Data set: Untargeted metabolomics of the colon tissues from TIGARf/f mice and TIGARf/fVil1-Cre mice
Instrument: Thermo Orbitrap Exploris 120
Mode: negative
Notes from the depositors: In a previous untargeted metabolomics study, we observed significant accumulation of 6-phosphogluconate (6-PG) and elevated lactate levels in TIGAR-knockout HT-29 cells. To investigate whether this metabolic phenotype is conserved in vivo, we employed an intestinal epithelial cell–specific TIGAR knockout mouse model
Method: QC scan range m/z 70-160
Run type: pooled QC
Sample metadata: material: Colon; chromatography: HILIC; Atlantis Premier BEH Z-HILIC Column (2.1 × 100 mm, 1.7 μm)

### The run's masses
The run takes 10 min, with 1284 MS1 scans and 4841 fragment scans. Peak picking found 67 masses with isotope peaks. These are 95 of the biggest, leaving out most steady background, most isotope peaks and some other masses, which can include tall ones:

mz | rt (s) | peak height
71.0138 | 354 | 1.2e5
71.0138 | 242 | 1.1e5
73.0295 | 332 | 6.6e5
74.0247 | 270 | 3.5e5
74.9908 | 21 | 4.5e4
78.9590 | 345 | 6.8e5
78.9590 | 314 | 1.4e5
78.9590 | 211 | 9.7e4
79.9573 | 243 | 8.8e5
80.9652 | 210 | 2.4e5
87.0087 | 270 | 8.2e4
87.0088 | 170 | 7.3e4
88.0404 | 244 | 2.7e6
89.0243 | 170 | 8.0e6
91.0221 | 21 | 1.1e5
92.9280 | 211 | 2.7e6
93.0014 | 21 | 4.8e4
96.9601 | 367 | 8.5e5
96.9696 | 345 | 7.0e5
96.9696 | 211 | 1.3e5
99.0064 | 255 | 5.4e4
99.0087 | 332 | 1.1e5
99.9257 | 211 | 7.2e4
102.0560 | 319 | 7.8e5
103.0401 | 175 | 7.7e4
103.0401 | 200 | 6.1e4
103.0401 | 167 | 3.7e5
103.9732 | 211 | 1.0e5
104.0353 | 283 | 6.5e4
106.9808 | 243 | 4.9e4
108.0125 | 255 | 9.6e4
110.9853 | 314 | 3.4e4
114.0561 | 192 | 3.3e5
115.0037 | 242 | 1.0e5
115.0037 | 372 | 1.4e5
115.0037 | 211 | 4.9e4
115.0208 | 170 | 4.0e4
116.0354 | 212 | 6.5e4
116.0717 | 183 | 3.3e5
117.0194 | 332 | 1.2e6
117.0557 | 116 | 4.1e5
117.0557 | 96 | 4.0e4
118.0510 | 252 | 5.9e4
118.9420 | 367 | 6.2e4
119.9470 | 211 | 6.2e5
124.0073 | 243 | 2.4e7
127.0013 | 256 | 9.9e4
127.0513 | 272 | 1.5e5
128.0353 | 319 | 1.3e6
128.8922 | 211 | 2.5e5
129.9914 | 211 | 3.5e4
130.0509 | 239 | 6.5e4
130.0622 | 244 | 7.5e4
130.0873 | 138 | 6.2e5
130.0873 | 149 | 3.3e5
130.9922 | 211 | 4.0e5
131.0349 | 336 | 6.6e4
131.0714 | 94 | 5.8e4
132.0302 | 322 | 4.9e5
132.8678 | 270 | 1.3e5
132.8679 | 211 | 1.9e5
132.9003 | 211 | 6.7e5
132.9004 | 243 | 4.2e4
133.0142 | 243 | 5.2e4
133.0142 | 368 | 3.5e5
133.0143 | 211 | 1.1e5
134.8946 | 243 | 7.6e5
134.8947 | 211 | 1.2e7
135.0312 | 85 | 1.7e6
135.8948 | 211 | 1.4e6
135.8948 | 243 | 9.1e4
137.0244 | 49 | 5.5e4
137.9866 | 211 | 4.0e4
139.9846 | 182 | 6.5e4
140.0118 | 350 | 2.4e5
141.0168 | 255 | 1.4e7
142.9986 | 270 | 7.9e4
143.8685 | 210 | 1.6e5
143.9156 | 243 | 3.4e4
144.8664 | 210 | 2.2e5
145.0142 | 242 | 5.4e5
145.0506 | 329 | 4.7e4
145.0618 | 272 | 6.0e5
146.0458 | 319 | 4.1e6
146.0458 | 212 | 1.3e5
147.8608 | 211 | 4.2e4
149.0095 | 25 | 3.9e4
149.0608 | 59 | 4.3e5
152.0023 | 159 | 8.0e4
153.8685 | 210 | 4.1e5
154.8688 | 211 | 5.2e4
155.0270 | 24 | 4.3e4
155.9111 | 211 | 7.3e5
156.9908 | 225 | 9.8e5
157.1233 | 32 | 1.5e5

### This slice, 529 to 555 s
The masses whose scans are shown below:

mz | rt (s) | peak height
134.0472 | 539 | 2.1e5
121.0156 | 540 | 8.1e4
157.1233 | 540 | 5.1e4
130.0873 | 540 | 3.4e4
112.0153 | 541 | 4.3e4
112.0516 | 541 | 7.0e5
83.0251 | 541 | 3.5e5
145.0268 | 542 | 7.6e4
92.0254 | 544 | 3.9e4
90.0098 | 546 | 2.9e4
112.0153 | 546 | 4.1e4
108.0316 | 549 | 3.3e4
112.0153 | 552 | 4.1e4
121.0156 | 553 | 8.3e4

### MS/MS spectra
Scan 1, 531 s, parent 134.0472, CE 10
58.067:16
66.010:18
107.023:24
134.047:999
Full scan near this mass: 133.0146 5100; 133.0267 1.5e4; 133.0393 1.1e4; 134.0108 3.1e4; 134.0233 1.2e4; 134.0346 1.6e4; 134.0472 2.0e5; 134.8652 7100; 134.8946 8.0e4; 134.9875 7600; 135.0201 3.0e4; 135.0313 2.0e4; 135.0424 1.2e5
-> Ion formula C5H4N5-; adduct and structure open.

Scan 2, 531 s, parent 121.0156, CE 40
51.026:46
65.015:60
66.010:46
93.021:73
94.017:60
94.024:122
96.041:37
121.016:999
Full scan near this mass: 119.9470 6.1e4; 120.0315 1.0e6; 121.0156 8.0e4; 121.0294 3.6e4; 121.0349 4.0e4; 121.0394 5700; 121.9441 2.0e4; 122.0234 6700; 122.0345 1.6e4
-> Tentative composition C4HN4O-. The spectrum may be mixed.

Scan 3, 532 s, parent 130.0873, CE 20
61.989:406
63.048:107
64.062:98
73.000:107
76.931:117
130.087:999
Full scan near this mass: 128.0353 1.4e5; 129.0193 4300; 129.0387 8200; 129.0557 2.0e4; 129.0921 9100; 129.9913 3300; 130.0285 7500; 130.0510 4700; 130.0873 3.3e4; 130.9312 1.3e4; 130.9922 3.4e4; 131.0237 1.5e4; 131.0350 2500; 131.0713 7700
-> Tentative composition C6H12NO2-.

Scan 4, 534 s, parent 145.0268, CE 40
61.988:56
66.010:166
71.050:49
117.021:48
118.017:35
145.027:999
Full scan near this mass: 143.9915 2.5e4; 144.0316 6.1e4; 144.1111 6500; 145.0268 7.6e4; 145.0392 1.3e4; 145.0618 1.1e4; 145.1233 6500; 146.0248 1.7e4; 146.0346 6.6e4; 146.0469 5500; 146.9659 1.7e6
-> Tentative composition C5HN6-. This scan alone may not settle the call.

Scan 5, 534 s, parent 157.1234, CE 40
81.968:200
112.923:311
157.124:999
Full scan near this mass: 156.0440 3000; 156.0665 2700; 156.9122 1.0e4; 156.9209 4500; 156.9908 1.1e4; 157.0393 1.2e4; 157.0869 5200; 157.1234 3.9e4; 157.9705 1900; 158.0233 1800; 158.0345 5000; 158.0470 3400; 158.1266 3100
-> Ion formula C9H17O2-; adduct and structure open. This scan alone may not settle the call. The spectrum may be mixed.

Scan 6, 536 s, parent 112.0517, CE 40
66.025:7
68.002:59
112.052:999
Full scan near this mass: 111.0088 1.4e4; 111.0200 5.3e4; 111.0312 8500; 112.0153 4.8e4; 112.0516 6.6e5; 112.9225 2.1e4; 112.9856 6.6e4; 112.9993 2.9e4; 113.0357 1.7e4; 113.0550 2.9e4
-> C4H6N3O-; most likely C4H7N3O as [M-H]-. No structure assigned. This scan alone may not settle the call.
Peaks: 112.052 = C4H6N3O- precursor; 68.002 = C2N2O-•
Possible structures for C4H7N3O [M-H]- (probability): 32% 3-cyano-1,1-dimethylurea, CN(C)C(=O)NC#N; 12% Creatinine, CN1CC(=O)NC1=N; 56% none of these

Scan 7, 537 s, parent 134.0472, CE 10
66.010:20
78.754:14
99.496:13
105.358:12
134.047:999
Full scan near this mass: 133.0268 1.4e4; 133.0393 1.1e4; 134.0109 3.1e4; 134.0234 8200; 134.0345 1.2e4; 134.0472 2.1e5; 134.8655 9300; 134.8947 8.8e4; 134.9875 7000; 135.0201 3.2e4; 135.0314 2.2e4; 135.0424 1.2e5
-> Ion formula C5H4N5-; adduct and structure open. This scan alone may not settle the call.

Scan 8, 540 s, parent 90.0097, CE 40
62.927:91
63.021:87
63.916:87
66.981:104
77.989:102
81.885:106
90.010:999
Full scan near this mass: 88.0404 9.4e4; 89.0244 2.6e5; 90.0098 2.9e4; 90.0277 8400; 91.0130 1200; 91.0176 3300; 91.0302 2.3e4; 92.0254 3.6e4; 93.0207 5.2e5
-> Reads as inorganic or metal-containing ion.

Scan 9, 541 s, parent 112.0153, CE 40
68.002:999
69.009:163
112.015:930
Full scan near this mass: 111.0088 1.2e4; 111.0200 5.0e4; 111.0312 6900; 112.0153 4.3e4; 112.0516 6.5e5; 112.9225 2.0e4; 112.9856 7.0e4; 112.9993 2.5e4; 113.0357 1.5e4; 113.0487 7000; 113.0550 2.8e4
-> C3H2N3O2-; most likely C3H3N3O2 as [M-H]-. No structure assigned.
Peaks: 112.015 = C3H2N3O2- precursor; 69.009 = C2HN2O- (loss of HNCO); 68.002 = C2N2O-•

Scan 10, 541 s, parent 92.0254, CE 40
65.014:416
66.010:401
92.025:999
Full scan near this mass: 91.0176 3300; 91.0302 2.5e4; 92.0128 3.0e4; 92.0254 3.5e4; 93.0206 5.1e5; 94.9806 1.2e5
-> C4H2N3-; most likely C4H3N3 as [M-H]-. No structure assigned.
Peaks: 92.025 = C4H2N3- precursor; 65.014 = C3HN2- (loss of HCN)

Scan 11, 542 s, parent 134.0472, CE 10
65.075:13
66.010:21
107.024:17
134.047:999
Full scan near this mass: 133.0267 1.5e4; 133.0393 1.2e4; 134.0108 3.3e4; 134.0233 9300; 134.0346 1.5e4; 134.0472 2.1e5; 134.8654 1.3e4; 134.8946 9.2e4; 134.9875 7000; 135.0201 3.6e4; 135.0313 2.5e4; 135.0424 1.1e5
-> Ion formula C5H4N5-; adduct and structure open.

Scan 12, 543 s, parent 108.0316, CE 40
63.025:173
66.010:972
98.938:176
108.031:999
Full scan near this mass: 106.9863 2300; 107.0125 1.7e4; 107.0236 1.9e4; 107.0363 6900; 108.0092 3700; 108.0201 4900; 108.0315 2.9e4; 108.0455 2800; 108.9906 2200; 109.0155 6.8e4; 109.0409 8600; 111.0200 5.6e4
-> C3H2N5-; most likely C3H3N5 as [M-H]-. No structure assigned.

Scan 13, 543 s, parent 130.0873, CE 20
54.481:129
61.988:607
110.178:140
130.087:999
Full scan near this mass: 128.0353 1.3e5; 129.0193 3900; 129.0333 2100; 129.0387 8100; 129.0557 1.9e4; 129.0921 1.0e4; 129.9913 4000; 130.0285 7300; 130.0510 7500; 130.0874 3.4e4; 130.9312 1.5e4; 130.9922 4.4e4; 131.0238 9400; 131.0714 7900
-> Tentative composition C6H12NO2-. This scan alone may not settle the call.

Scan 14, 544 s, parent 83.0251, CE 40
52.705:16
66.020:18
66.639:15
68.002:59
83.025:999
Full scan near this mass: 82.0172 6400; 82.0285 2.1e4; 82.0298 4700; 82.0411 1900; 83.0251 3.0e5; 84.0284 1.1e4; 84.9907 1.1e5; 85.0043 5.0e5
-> C3H3N2O-; most likely C3H4N2O as [M-H]-. No structure assigned. This scan alone may not settle the call.
Peaks: 83.025 = C3H3N2O- precursor; 68.002 = C2N2O-•

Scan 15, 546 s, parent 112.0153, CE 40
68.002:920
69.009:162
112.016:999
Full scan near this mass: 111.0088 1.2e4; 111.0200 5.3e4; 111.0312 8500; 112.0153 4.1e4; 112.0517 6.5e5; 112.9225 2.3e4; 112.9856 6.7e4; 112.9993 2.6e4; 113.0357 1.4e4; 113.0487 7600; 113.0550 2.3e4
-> C3H2N3O2-; most likely C3H3N3O2 as [M-H]-. No structure assigned.
Peaks: 112.016 = C3H2N3O2- precursor; 69.009 = C2HN2O- (loss of HNCO); 68.002 = C2N2O-•

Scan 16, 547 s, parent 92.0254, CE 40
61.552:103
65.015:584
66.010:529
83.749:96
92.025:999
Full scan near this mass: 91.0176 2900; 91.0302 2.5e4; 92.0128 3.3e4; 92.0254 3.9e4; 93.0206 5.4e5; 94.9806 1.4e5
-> C4H2N3-; most likely C4H3N3 as [M-H]-. No structure assigned.
Peaks: 92.025 = C4H2N3- precursor; 65.015 = C3HN2- (loss of HCN)

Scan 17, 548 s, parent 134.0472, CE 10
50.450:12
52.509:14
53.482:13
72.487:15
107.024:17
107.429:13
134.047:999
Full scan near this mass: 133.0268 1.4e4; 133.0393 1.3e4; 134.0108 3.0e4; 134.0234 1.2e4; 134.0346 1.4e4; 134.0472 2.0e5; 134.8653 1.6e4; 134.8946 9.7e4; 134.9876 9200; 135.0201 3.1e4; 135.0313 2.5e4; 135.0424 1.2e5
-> Ion formula C5H4N5-; adduct and structure open. This scan alone may not settle the call.

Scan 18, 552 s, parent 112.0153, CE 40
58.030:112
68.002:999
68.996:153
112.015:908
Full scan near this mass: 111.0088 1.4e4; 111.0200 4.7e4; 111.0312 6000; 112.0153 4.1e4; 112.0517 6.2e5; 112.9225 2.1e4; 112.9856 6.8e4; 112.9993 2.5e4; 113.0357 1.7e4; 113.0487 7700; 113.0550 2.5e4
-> C3H2N3O2-; most likely C3H3N3O2 as [M-H]-. No structure assigned. The spectrum may be mixed.
Peaks: 112.015 = C3H2N3O2- precursor; 68.002 = C2N2O-•

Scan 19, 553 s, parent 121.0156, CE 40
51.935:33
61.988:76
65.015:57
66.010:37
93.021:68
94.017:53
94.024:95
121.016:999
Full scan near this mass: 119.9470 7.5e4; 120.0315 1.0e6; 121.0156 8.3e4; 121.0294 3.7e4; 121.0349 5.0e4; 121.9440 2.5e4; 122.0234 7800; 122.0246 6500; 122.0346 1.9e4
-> Tentative composition C4HN4O-. The spectrum may be mixed.

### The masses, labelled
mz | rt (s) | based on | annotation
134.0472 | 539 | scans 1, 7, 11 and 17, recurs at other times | C5H4N5- (perhaps background, or a peak's tail)
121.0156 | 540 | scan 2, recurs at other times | tentatively C4HN4O- (the spectrum may be mixed) (perhaps background, or a peak's tail)
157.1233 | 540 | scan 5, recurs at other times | probably C9H17O2- (the spectrum may be mixed) (perhaps background, or a peak's tail)
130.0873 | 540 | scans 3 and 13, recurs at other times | tentatively C6H12NO2- (perhaps background, or a peak's tail)
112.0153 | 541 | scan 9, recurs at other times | probably C3H3N3O2 [M-H]- (perhaps background, or a peak's tail)
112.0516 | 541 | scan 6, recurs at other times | probably C4H7N3O [M-H]- (perhaps background, or a peak's tail)
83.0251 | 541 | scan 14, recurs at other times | probably C3H4N2O [M-H]- (perhaps background, or a peak's tail)
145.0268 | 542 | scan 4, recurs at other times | tentatively C5HN6- (perhaps background, or a peak's tail)
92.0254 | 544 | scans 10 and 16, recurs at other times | probably C4H3N3 [M-H]- (perhaps background, or a peak's tail)
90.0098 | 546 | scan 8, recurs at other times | probably an inorganic or metal-containing ion (perhaps background, or a peak's tail)
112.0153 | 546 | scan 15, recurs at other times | probably C3H3N3O2 [M-H]- (perhaps background, or a peak's tail)
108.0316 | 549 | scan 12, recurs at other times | probably C3H3N5 [M-H]- (perhaps background, or a peak's tail)
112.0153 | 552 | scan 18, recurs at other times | probably C3H3N3O2 [M-H]- (the spectrum may be mixed) (perhaps background, or a peak's tail)
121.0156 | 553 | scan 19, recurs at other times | tentatively C4HN4O- (the spectrum may be mixed) (perhaps background, or a peak's tail)